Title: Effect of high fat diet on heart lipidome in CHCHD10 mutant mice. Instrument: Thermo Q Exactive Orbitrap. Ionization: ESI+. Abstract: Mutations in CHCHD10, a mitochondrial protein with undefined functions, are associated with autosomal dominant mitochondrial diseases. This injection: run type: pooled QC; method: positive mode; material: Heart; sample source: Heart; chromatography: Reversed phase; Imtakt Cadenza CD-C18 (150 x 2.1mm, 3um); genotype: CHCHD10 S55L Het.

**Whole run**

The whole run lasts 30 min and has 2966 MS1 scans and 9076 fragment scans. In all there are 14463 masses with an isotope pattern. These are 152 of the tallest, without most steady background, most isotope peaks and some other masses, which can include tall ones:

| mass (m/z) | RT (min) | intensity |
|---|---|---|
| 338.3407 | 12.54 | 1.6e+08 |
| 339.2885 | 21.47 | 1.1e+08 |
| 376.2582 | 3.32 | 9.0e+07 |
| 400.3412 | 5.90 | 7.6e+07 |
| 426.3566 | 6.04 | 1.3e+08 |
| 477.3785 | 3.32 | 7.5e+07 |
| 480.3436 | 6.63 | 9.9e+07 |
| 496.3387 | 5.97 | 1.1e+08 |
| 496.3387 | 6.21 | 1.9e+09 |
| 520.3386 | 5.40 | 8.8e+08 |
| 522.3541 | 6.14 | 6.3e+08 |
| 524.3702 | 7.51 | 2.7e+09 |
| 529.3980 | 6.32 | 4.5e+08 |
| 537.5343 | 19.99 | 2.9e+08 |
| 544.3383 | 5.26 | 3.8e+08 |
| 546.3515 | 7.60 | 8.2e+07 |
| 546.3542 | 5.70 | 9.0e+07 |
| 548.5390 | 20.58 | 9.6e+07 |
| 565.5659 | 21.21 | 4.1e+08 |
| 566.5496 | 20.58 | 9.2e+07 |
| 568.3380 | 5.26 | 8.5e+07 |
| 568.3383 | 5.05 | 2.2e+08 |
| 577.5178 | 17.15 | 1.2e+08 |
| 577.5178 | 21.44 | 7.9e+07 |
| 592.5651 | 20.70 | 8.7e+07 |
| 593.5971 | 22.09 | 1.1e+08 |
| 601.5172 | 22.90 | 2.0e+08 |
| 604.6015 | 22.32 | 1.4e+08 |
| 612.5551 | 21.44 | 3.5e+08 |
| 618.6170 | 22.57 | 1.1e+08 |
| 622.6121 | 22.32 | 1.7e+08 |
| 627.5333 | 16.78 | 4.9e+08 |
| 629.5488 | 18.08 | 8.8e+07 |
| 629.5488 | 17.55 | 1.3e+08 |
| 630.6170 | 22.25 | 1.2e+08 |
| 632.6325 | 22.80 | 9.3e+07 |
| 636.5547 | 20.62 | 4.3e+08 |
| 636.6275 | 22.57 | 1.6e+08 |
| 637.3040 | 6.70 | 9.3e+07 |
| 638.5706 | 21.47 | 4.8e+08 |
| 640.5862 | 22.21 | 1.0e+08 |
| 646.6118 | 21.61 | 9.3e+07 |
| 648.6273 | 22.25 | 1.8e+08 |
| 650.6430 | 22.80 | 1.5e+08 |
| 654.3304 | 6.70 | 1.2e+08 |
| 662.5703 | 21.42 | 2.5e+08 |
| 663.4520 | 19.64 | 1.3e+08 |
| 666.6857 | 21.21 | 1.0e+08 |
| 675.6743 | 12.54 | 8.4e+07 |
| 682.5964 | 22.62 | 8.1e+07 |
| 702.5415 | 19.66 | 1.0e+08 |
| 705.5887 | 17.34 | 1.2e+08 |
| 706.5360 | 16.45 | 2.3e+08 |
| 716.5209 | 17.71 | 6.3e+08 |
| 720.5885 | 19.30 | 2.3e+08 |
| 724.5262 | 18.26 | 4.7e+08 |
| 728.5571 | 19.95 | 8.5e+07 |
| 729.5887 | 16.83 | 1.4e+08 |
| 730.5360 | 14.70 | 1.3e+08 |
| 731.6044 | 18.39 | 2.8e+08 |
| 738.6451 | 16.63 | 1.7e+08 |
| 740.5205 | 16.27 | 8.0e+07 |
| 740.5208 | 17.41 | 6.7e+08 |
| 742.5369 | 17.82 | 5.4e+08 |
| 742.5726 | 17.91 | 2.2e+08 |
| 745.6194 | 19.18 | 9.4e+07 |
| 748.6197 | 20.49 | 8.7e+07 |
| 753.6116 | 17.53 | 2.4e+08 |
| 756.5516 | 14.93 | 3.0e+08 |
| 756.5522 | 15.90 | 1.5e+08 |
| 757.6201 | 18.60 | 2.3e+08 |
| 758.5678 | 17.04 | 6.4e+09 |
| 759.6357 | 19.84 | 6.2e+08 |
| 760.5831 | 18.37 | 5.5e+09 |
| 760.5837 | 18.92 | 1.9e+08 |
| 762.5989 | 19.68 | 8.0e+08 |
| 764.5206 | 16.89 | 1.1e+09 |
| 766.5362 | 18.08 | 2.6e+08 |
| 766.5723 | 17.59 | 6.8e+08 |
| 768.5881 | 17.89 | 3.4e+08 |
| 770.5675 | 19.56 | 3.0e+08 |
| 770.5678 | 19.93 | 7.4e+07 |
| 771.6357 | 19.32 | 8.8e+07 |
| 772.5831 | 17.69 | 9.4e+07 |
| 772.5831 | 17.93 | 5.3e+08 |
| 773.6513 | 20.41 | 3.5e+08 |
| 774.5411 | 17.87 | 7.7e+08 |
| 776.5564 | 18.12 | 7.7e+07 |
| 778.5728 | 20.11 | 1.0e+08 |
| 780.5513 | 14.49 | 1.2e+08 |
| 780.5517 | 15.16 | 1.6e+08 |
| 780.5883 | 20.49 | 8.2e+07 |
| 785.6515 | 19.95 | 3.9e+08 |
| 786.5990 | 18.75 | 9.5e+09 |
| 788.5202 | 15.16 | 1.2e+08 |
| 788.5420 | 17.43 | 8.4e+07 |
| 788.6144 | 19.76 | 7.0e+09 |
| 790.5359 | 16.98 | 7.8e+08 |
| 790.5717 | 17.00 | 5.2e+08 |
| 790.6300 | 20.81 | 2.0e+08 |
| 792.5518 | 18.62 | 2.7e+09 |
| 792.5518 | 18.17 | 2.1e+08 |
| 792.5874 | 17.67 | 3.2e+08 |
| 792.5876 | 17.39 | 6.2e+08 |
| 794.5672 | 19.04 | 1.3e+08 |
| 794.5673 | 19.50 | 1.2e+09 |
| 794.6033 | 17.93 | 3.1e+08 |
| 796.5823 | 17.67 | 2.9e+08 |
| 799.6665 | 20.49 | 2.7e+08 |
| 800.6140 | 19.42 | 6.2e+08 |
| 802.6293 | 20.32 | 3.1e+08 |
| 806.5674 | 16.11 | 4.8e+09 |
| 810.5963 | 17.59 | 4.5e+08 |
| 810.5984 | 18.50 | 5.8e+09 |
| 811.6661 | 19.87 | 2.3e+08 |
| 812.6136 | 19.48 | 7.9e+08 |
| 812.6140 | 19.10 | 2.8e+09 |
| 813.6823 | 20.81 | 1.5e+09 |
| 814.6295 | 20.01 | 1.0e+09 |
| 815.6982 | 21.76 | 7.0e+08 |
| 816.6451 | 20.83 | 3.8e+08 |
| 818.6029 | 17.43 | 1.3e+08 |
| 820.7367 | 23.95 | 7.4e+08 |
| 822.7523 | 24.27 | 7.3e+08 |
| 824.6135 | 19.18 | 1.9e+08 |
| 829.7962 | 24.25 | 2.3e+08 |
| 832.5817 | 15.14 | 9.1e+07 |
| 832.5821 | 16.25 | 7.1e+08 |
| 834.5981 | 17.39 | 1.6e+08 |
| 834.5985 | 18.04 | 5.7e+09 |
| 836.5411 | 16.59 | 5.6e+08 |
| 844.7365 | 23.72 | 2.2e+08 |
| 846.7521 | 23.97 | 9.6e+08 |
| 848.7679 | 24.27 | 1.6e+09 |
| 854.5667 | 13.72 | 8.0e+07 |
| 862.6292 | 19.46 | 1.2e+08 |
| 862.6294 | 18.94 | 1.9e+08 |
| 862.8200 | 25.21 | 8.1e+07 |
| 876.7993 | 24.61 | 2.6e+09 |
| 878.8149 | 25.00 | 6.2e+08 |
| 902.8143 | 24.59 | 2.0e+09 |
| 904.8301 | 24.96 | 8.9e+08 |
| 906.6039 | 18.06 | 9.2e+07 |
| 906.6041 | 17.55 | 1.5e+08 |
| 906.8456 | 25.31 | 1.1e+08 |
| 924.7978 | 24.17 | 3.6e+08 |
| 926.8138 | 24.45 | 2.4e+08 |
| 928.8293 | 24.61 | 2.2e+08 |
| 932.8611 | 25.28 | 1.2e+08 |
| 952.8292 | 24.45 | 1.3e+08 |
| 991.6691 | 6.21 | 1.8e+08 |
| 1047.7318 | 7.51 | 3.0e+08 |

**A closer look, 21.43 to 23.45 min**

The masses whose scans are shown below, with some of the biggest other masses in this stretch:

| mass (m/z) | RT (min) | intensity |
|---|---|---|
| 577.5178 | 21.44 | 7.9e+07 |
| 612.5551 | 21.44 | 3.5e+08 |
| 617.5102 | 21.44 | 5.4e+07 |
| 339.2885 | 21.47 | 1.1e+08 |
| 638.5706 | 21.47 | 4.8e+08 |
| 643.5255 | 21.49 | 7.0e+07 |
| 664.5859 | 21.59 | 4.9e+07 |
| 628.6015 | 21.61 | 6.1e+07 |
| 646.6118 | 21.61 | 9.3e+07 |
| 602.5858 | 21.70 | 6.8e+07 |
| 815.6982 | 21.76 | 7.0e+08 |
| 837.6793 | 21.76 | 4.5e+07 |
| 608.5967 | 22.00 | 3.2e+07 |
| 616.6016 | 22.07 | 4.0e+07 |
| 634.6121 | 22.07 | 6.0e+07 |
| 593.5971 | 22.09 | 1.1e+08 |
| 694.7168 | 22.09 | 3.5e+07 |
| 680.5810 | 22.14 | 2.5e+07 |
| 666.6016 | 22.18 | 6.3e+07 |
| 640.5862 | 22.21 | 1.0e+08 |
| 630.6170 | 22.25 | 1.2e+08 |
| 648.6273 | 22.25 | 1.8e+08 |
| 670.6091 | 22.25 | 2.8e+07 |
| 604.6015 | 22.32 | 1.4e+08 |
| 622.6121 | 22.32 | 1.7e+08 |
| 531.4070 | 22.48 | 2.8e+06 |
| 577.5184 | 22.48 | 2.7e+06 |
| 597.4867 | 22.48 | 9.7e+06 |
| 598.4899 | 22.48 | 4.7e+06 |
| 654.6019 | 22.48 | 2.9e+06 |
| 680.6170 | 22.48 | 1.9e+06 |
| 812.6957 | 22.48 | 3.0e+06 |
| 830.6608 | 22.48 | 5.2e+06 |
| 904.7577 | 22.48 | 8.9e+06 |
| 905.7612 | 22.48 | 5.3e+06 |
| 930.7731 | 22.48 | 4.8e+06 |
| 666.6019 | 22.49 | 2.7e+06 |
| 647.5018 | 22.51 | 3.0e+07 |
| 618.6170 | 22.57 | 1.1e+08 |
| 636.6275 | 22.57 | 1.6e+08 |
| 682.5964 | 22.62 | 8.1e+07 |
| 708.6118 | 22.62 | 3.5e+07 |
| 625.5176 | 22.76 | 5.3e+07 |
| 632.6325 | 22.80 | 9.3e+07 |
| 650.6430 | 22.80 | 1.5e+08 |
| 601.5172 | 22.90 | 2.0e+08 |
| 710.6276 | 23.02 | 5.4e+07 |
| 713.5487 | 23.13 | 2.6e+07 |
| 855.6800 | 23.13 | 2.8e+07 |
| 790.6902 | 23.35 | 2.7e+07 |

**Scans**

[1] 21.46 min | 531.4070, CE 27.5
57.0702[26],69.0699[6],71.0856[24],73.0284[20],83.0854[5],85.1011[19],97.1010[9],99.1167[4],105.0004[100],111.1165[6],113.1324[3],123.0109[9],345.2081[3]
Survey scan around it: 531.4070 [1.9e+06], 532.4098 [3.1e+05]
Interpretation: [M+H]+ of C30H58O5S; probably CCCCCCCCCCCCOC(=O)CCSCCC(=O)OCCCCCCC(O)CCCCC or a near isomer. Class: Carboxylic acids and derivatives.
Peaks:
- 57.0702 C4H9+
- 69.0699 C5H9+
- 71.0856 C5H11+
- 73.0284 C3H5O2+
- 83.0854 C6H11+
- 85.1011 C6H13+
- 97.1010 C7H13+
- 105.0004 C3H5O2S+
- 111.1165 C8H15+
- 123.0109 C3H7O3S+

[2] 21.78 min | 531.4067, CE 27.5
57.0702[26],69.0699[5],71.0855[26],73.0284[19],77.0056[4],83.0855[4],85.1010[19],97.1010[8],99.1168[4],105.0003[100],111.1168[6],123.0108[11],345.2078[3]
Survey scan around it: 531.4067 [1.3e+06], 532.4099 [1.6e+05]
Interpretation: [M+H]+ of C30H58O5S; probably CCCCCCCCCCCCOC(=O)CCSCCC(=O)OCCCCCCC(O)CCCCC or a near isomer. Class: Carboxylic acids and derivatives.
Peaks:
- 57.0702 C4H9+
- 69.0699 C5H9+
- 71.0855 C5H11+
- 73.0284 C3H5O2+
- 83.0855 C6H11+
- 85.1010 C6H13+
- 97.1010 C7H13+
- 105.0003 C3H5O2S+
- 111.1168 C8H15+
- 123.0108 C3H7O3S+

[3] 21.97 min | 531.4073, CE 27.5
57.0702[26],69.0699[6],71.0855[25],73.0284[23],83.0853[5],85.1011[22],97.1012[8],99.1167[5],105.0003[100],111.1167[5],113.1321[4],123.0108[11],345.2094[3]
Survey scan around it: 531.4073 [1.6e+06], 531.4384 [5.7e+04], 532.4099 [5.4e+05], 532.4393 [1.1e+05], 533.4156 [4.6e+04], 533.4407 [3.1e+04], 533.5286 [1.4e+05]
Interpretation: [M+H]+ of C30H58O5S; probably CCCCCCCCCCCCOC(=O)CCSCCC(=O)OCCCCCCC(O)CCCCC or a near isomer. Class: Carboxylic acids and derivatives.
Peaks:
- 57.0702 C4H9+
- 69.0699 C5H9+
- 71.0855 C5H11+
- 73.0284 C3H5O2+
- 83.0853 C6H11+
- 85.1011 C6H13+
- 97.1012 C7H13+
- 99.1167 C7H15+
- 105.0003 C3H5O2S+
- 111.1167 C8H15+
- 123.0108 C3H7O3S+

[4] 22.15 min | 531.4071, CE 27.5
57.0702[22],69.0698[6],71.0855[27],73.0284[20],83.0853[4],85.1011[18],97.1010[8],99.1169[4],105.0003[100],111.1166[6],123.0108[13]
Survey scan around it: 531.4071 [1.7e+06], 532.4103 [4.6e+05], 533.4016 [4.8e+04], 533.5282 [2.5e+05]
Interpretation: [M+H]+ of C30H58O5S; probably CCCCCCCCCCCCOC(=O)CCSCCC(=O)OCCCCCCC(O)CCCCC or a near isomer. Class: Carboxylic acids and derivatives.
Peaks:
- 57.0702 C4H9+
- 69.0698 C5H9+
- 71.0855 C5H11+
- 73.0284 C3H5O2+
- 83.0853 C6H11+
- 85.1011 C6H13+
- 97.1010 C7H13+
- 99.1169 C7H15+
- 105.0003 C3H5O2S+
- 111.1166 C8H15+
- 123.0108 C3H7O3S+

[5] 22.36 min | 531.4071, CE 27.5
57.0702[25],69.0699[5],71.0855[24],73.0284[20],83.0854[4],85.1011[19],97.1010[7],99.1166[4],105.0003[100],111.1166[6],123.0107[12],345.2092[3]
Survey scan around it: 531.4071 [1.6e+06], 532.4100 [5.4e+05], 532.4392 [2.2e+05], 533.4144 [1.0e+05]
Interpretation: [M+H]+ of C30H58O5S; probably CCCCCCCCCCCCOC(=O)CCSCCC(=O)OCCCCCCC(O)CCCCC or a near isomer. Class: Carboxylic acids and derivatives.
Peaks:
- 57.0702 C4H9+
- 69.0699 C5H9+
- 71.0855 C5H11+
- 73.0284 C3H5O2+
- 85.1011 C6H13+
- 97.1010 C7H13+
- 105.0003 C3H5O2S+
- 111.1166 C8H15+
- 123.0107 C3H7O3S+

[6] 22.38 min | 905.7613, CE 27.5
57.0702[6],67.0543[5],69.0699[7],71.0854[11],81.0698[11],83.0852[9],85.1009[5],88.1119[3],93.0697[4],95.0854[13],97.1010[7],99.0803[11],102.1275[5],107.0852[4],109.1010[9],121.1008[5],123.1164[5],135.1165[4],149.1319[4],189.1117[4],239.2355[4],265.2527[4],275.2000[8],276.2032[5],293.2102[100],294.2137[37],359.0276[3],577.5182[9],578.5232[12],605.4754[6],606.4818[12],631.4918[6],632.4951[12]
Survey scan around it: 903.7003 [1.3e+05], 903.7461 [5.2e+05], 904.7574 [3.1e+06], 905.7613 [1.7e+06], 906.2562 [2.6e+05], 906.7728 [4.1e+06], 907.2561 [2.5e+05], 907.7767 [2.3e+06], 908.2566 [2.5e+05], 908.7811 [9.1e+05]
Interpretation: Best ion formula, uncertain: C55H102NO8+.

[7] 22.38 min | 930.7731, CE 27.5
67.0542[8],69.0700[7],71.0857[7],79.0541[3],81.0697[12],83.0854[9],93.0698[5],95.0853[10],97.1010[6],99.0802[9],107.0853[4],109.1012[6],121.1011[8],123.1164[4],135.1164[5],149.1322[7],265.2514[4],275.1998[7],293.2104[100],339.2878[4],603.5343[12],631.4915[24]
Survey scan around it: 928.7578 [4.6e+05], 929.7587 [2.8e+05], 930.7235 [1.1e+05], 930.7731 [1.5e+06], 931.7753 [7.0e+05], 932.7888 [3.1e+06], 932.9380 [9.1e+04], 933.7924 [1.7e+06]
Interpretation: Best ion formula, uncertain: C57H104NO8+.
Peaks:
- 67.0542 C5H7+
- 69.0700 C5H9+
- 71.0857 C5H11+
- 81.0697 C6H9+
- 83.0854 C6H11+
- 93.0698 C7H9+
- 95.0853 C7H11+
- 97.1010 C7H13+
- 99.0802 C6H11O+
- 107.0853 C8H11+
- 109.1012 C8H13+
- 121.1011 C9H13+
- 135.1164 C10H15+
- 149.1322 C11H17+
- 265.2514 C18H33O+
- 275.1998 C18H27O2+
- 293.2104 C18H29O3+
- 603.5343 C39H71O4+
- 631.4915 C39H67O6+

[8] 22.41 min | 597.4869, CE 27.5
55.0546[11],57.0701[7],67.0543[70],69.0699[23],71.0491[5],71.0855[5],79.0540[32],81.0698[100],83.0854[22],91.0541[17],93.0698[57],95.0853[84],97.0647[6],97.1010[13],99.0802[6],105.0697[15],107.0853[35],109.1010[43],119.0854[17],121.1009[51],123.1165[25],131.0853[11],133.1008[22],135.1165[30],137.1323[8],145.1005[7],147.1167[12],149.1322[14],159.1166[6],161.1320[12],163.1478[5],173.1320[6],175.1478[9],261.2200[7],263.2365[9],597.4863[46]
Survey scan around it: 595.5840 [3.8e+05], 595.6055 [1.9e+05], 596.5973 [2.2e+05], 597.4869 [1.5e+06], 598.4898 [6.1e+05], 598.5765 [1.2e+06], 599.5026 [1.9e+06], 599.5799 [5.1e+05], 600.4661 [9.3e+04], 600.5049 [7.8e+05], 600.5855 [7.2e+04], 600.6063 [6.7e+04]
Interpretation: Best ion formula, uncertain: C39H65O4+.
Peaks:
- 55.0546 C4H7+
- 57.0701 C4H9+
- 67.0543 C5H7+
- 69.0699 C5H9+
- 71.0491 C4H7O+
- 71.0855 C5H11+
- 79.0540 C6H7+
- 81.0698 C6H9+
- 83.0854 C6H11+
- 91.0541 C7H7+
- 93.0698 C7H9+
- 95.0853 C7H11+
- 97.0647 C6H9O+
- 97.1010 C7H13+
- 99.0802 C6H11O+
- 105.0697 C8H9+
- 107.0853 C8H11+
- 109.1010 C8H13+
- 119.0854 C9H11+
- 121.1009 C9H13+
- 123.1165 C9H15+
- 131.0853 C10H11+
- 133.1008 C10H13+
- 135.1165 C10H15+
- 137.1323 C10H17+
- 145.1005 C11H13+
- 147.1167 C11H15+
- 149.1322 C11H17+
- 159.1166 C12H15+
- 161.1320 C12H17+
- 163.1478 C12H19+
- 173.1320 C13H17+
- 175.1478 C13H19+
- 261.2200 C18H29O+
- 263.2365 C18H31O+
- 597.4863 precursor

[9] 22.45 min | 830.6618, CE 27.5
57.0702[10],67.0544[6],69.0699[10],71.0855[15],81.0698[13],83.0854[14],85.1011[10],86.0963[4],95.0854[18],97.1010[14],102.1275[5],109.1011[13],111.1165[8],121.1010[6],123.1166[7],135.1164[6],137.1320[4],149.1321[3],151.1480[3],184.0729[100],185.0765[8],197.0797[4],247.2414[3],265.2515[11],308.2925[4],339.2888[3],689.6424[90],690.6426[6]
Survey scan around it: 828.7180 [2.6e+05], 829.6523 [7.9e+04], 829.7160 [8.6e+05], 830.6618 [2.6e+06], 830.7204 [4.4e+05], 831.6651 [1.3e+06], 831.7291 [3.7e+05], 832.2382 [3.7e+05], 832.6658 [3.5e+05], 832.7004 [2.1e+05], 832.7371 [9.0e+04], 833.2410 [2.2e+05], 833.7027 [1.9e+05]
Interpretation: The ion is C47H93NO8P+. Class: Glycerophospholipids.
Peaks:
- 57.0702 C4H9+
- 67.0544 C5H7+
- 69.0699 C5H9+
- 71.0855 C5H11+
- 81.0698 C6H9+
- 83.0854 C6H11+
- 85.1011 C6H13+
- 95.0854 C7H11+
- 97.1010 C7H13+
- 102.1275 C6H16N+
- 109.1011 C8H13+
- 111.1165 C8H15+
- 121.1010 C9H13+
- 123.1166 C9H15+
- 135.1164 C10H15+
- 137.1320 C10H17+
- 197.0797 C10H13O4+
- 265.2515 C18H33O+
- 689.6424 C45H85O4+

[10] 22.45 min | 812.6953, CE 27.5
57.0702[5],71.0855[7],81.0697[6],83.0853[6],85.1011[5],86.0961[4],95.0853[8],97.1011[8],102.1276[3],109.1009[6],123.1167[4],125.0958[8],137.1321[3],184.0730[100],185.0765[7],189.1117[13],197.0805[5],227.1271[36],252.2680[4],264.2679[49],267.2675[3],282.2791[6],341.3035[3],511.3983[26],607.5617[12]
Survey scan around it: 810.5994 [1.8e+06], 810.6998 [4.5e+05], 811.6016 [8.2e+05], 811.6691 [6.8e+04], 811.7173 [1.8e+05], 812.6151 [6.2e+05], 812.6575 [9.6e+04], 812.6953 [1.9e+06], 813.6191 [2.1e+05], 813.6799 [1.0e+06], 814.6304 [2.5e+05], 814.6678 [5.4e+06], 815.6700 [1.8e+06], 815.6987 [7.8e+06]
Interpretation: hexosylceramide; HexCer 18:1;O2/24:0; C48H93NO8; [M+H]+. Double-bond positions are not determined.
Peaks:
- 57.0702 C4H9+
- 71.0855 C5H11+
- 81.0697 C6H9+
- 83.0853 C6H11+
- 85.1011 C6H13+
- 95.0853 C7H11+
- 97.1011 C7H13+
- 109.1009 C8H13+
- 125.0958 C8H13O+
- 189.1117 C9H17O4+
- 197.0805 C10H13O4+
- 227.1271 C12H19O4+
- 264.2679 C18H34N+
- 282.2791 C18H36NO+
- 511.3983 C30H55O6+

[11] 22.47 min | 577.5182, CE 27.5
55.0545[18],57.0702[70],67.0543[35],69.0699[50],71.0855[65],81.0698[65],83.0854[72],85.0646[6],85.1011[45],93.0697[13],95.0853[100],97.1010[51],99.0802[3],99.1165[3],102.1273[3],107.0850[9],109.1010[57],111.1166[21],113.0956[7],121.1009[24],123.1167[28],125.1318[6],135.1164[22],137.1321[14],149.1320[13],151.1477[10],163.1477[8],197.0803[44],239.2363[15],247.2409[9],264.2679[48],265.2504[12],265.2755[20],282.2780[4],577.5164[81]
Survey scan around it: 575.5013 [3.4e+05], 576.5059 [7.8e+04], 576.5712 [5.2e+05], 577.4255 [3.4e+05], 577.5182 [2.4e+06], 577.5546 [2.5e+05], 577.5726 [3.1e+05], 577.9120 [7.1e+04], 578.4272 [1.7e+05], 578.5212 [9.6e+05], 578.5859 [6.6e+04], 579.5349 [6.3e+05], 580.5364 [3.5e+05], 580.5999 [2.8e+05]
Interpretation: The ion is C37H69O4+. Class: Glycerolipids.
Peaks:
- 55.0545 C4H7+
- 57.0702 C4H9+
- 67.0543 C5H7+
- 69.0699 C5H9+
- 71.0855 C5H11+
- 81.0698 C6H9+
- 83.0854 C6H11+
- 85.0646 C5H9O+
- 85.1011 C6H13+
- 93.0697 C7H9+
- 95.0853 C7H11+
- 97.1010 C7H13+
- 107.0850 C8H11+
- 109.1010 C8H13+
- 111.1166 C8H15+
- 113.0956 C7H13O+
- 121.1009 C9H13+
- 123.1167 C9H15+
- 125.1318 C9H17+
- 135.1164 C10H15+
- 137.1321 C10H17+
- 149.1320 C11H17+
- 151.1477 C11H19+
- 163.1477 C12H19+
- 197.0803 C10H13O4+
- 239.2363 C16H31O+
- 247.2409 C18H31+
- 577.5164 precursor

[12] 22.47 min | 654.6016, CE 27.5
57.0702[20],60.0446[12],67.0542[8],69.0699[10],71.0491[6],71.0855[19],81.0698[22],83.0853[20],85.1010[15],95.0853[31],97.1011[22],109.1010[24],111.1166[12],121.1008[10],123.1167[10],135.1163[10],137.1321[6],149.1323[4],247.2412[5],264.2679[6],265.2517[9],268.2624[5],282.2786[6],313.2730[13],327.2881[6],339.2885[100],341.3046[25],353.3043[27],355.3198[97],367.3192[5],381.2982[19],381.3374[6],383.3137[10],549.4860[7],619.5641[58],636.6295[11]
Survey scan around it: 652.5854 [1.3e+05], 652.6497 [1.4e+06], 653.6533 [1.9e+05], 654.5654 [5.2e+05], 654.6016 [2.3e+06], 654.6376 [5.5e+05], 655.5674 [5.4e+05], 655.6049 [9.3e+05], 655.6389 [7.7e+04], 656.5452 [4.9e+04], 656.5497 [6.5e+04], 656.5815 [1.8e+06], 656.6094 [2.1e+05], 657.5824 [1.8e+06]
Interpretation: C40H80NO5+; most likely C40H76O5 as [M+NH4]+. No structure assigned. Class: Glycerolipids.
Peaks:
- 57.0702 C4H9+
- 67.0542 C5H7+
- 69.0699 C5H9+
- 71.0491 C4H7O+
- 71.0855 C5H11+
- 81.0698 C6H9+
- 83.0853 C6H11+
- 85.1010 C6H13+
- 95.0853 C7H11+
- 97.1011 C7H13+
- 109.1010 C8H13+
- 111.1166 C8H15+
- 121.1008 C9H13+
- 123.1167 C9H15+
- 135.1163 C10H15+
- 137.1321 C10H17+
- 149.1323 C11H17+
- 247.2412 C18H31+
- 264.2679 C18H34N+
- 265.2517 C18H33O+
- 268.2624 C17H34NO+
- 282.2786 C18H36NO+
- 313.2730 C19H37O3+
- 327.2881 C20H39O3+
- 339.2885 C21H39O3+
- 341.3046 C21H41O3+
- 353.3043 C22H41O3+
- 355.3198 C22H43O3+
- 367.3192 C23H43O3+
- 383.3137 C23H43O4+
- 619.5641 C40H75O4+ (H2O + NH3 lost)

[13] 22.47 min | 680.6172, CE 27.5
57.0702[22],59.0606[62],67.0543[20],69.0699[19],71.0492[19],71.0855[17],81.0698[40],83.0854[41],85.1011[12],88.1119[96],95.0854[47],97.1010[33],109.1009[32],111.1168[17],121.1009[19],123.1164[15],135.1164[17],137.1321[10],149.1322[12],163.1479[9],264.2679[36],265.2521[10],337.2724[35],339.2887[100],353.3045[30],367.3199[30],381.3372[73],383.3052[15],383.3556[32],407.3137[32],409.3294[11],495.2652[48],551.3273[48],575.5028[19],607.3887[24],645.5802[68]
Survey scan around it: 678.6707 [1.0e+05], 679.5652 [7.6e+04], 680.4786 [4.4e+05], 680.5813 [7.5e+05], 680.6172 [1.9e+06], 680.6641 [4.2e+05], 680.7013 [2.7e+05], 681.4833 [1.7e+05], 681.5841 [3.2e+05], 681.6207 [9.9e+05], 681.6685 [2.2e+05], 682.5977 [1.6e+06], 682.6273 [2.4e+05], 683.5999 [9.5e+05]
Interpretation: The ion is C42H82NO5+. Class: Glycerolipids.
Peaks:
- 57.0702 C4H9+
- 67.0543 C5H7+
- 69.0699 C5H9+
- 71.0492 C4H7O+
- 71.0855 C5H11+
- 81.0698 C6H9+
- 83.0854 C6H11+
- 85.1011 C6H13+
- 95.0854 C7H11+
- 97.1010 C7H13+
- 109.1009 C8H13+
- 111.1168 C8H15+
- 121.1009 C9H13+
- 123.1164 C9H15+
- 135.1164 C10H15+
- 137.1321 C10H17+
- 149.1322 C11H17+
- 163.1479 C12H19+
- 264.2679 C18H34N+
- 265.2521 C18H33O+
- 337.2724 C21H37O3+
- 339.2887 C21H39O3+
- 353.3045 C22H41O3+
- 367.3199 C23H43O3+
- 381.3372 C24H45O3+
- 409.3294 C25H45O4+
- 645.5802 C42H77O4+ (H2O + NH3 lost)

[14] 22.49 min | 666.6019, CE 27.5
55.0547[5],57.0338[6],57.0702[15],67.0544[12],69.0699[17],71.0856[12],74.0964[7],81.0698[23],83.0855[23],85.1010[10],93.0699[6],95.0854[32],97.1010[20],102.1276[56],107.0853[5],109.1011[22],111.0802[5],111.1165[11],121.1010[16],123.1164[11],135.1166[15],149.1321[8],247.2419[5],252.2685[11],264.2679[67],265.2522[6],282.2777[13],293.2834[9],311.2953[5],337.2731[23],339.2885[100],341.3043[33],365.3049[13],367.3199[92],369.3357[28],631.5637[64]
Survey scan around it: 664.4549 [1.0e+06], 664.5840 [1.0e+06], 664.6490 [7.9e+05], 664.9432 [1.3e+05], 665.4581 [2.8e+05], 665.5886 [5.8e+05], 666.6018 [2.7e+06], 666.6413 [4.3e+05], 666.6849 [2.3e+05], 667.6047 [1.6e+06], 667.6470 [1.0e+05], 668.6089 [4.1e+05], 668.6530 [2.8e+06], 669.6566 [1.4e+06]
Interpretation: The ion is C41H80NO5+. Class: Glycerolipids.
Peaks:
- 55.0547 C4H7+
- 57.0338 C3H5O+
- 57.0702 C4H9+
- 67.0544 C5H7+
- 69.0699 C5H9+
- 71.0856 C5H11+
- 81.0698 C6H9+
- 83.0855 C6H11+
- 85.1010 C6H13+
- 93.0699 C7H9+
- 95.0854 C7H11+
- 97.1010 C7H13+
- 107.0853 C8H11+
- 109.1011 C8H13+
- 111.0802 C7H11O+
- 111.1165 C8H15+
- 121.1010 C9H13+
- 123.1164 C9H15+
- 135.1166 C10H15+
- 149.1321 C11H17+
- 247.2419 C18H31+
- 252.2685 C17H34N+
- 264.2679 C18H34N+
- 265.2522 C18H33O+
- 282.2777 C18H36NO+
- 293.2834 C20H37O+
- 337.2731 C21H37O3+
- 339.2885 C21H39O3+
- 341.3043 C21H41O3+
- 365.3049 C23H41O3+
- 367.3199 C23H43O3+
- 369.3357 C23H45O3+
- 631.5637 C41H75O4+ (H2O + NH3 lost)

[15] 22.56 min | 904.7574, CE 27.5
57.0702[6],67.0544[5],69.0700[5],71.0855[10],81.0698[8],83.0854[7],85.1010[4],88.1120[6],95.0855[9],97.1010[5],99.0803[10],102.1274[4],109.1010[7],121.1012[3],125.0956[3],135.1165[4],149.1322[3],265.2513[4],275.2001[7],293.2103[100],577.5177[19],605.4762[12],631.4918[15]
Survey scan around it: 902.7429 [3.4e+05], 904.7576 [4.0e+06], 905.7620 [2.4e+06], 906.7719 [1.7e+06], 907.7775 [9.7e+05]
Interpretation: C55H102NO8+; most likely C55H98O8 as [M+NH4]+. No structure assigned. Class: Glycerolipids.
Peaks:
- 57.0702 C4H9+
- 67.0544 C5H7+
- 69.0700 C5H9+
- 71.0855 C5H11+
- 81.0698 C6H9+
- 83.0854 C6H11+
- 85.1010 C6H13+
- 95.0855 C7H11+
- 97.1010 C7H13+
- 99.0803 C6H11O+
- 109.1010 C8H13+
- 275.2001 C18H27O2+
- 293.2103 C18H29O3+
- 577.5177 C37H69O4+
- 605.4762 C37H65O6+
- 631.4918 C39H67O6+

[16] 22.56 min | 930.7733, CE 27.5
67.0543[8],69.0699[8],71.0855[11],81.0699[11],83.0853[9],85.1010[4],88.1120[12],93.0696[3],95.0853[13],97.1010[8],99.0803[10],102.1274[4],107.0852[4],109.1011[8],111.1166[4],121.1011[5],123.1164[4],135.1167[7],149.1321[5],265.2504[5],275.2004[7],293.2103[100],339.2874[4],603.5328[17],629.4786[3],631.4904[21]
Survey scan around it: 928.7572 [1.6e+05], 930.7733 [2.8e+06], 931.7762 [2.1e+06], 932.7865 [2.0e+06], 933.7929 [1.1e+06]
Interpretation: Best ion formula, uncertain: C57H104NO8+.
Peaks:
- 67.0543 C5H7+
- 69.0699 C5H9+
- 71.0855 C5H11+
- 81.0699 C6H9+
- 83.0853 C6H11+
- 85.1010 C6H13+
- 95.0853 C7H11+
- 97.1010 C7H13+
- 99.0803 C6H11O+
- 107.0852 C8H11+
- 109.1011 C8H13+
- 111.1166 C8H15+
- 121.1011 C9H13+
- 135.1167 C10H15+
- 149.1321 C11H17+
- 275.2004 C18H27O2+
- 293.2103 C18H29O3+
- 603.5328 C39H71O4+
- 631.4904 C39H67O6+

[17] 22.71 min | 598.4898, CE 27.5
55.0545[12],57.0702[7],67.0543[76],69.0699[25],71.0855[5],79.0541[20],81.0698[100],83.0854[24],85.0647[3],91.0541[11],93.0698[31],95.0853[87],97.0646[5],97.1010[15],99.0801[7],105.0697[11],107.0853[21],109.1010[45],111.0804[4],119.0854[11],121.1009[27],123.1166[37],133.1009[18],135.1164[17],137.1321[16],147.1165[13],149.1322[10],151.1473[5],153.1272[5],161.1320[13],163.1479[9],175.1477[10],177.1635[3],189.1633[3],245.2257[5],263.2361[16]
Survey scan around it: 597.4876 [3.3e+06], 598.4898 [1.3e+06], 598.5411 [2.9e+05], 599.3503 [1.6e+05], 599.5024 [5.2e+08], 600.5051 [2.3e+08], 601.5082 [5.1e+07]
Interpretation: Best ion formula, uncertain: C39H65O4+.

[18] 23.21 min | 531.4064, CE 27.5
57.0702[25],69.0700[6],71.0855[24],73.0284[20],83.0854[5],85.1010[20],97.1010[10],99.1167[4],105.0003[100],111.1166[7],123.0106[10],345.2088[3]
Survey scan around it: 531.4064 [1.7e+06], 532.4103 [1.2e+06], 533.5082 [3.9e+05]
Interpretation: Low-mass fragments fit 111.1166 C8H15+, 97.1010 C7H13+, 85.1010 C6H13+, 73.0284 C3H5O2+, 71.0855 C5H11+, 69.0700 C5H9+, 57.0702 C4H9+. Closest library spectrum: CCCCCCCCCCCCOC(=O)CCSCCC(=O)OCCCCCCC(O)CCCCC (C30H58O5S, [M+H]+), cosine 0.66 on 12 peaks; too weak to name it.

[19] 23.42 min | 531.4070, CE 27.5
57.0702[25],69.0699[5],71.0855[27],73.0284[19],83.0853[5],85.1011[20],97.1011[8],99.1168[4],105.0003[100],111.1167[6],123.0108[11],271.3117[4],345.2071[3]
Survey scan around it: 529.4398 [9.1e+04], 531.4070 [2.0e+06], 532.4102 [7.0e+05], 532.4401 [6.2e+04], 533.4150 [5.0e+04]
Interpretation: [M+H]+ of C30H58O5S; probably CCCCCCCCCCCCOC(=O)CCSCCC(=O)OCCCCCCC(O)CCCCC or a near isomer. Class: Carboxylic acids and derivatives.
Peaks:
- 57.0702 C4H9+
- 69.0699 C5H9+
- 71.0855 C5H11+
- 73.0284 C3H5O2+
- 83.0853 C6H11+
- 85.1011 C6H13+
- 97.1011 C7H13+
- 99.1168 C7H15+
- 105.0003 C3H5O2S+
- 111.1167 C8H15+
- 123.0108 C3H7O3S+

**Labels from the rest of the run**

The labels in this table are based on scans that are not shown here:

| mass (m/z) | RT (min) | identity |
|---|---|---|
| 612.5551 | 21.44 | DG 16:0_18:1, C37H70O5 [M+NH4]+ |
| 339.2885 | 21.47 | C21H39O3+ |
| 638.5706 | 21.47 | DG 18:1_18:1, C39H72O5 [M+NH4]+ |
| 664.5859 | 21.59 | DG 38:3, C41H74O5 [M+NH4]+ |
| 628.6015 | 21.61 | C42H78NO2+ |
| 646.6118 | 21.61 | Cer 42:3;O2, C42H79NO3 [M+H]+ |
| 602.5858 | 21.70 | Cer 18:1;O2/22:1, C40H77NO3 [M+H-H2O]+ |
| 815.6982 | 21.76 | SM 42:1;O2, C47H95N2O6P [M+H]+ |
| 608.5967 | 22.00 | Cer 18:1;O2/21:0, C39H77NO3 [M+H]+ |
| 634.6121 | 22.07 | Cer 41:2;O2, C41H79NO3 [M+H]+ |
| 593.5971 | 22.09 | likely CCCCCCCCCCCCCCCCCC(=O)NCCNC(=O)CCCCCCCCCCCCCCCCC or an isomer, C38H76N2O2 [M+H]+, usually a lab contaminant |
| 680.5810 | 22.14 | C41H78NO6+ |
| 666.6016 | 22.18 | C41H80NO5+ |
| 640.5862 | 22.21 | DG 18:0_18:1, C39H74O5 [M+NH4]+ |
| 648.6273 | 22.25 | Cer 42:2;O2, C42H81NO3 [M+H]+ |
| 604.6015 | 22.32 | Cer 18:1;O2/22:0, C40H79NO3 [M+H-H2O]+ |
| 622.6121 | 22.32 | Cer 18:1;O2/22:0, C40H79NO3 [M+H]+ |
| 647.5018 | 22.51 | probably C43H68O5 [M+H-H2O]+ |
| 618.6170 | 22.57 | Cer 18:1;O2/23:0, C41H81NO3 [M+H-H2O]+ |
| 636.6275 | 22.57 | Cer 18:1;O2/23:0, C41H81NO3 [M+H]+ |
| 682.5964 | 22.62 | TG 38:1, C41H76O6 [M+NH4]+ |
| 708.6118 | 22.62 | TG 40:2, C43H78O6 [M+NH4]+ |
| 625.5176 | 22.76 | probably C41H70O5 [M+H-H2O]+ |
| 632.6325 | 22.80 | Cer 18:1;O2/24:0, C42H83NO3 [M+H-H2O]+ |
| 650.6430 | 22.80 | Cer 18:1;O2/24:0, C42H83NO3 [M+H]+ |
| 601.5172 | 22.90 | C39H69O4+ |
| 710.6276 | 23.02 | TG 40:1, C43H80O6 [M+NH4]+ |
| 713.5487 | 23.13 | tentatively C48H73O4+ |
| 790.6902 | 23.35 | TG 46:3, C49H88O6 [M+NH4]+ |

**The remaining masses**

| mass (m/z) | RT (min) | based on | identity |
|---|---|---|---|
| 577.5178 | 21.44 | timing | probably [M+H-H2O]+ of the molecule that gives 612.5551 (DG 16:0_18:1) |
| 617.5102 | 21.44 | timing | probably [M+Na]+ of the molecule that gives 612.5551 (DG 16:0_18:1) |
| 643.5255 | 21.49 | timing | probably [M+Na]+ of the molecule that gives 638.5706 (DG 18:1_18:1) |
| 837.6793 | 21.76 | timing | probably [M+Na]+ of the molecule that gives 815.6982 (SM 42:1;O2) |
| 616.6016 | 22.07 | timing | probably [M+H-H2O]+ of the molecule that gives 634.6121 (Cer 41:2;O2) |
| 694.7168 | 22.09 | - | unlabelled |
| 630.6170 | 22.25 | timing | probably [M+H-H2O]+ of the molecule that gives 648.6273 (Cer 42:2;O2) |
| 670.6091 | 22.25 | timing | probably [M+Na]+ of the molecule that gives 648.6273 (Cer 42:2;O2) |
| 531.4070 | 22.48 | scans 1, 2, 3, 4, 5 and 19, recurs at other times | likely CCCCCCCCCCCCOC(=O)CCSCCC(=O)OCCCCCCC(O)CCCCC or an isomer, C30H58O5S [M+H]+, usually a lab contaminant (perhaps background, or a peak's tail) |
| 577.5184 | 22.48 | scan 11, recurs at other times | C37H69O4+ (perhaps background, or a peak's tail) |
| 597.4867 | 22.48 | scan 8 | tentatively C39H65O4+ |
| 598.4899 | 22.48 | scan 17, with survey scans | probably an isotope peak of 597.4867 |
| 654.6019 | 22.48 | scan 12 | probably C40H76O5 [M+NH4]+ |
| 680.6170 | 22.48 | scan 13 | C42H82NO5+ |
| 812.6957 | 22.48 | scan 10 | HexCer 18:1;O2/24:0, C48H93NO8 [M+H]+ |
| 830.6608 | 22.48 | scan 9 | C47H93NO8P+ |
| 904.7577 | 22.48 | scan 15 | probably C55H98O8 [M+NH4]+ |
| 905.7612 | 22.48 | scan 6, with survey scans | probably an isotope peak of 904.7577 |
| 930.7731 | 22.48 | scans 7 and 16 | tentatively C57H104NO8+ |
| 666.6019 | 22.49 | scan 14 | C41H80NO5+ |
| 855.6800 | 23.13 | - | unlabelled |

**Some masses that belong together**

- At 21.44 min, 3 masses probably come from one molecule, DG 16:0_18:1 (C37H70O5): 612.5551 [M+NH4]+, 617.5102 [M+Na]+ and 577.5178 [M+H-H2O]+.
- At 21.47 min, 2 masses probably come from one molecule, DG 18:1_18:1 (C39H72O5): 638.5706 [M+NH4]+ and 643.5255 [M+Na]+.
- At 21.76 min, 2 masses probably come from one molecule, SM 42:1;O2 (C47H95N2O6P): 815.6982 [M+H]+ and 837.6793 [M+Na]+.
- At 22.07 min, 2 masses probably come from one molecule, Cer 41:2;O2 (C41H79NO3): 634.6121 [M+H]+ and 616.6016 [M+H-H2O]+.
- At 22.25 min, 3 masses probably come from one molecule, Cer 42:2;O2 (C42H81NO3): 648.6273 [M+H]+, 670.6091 [M+Na]+ and 630.6170 [M+H-H2O]+.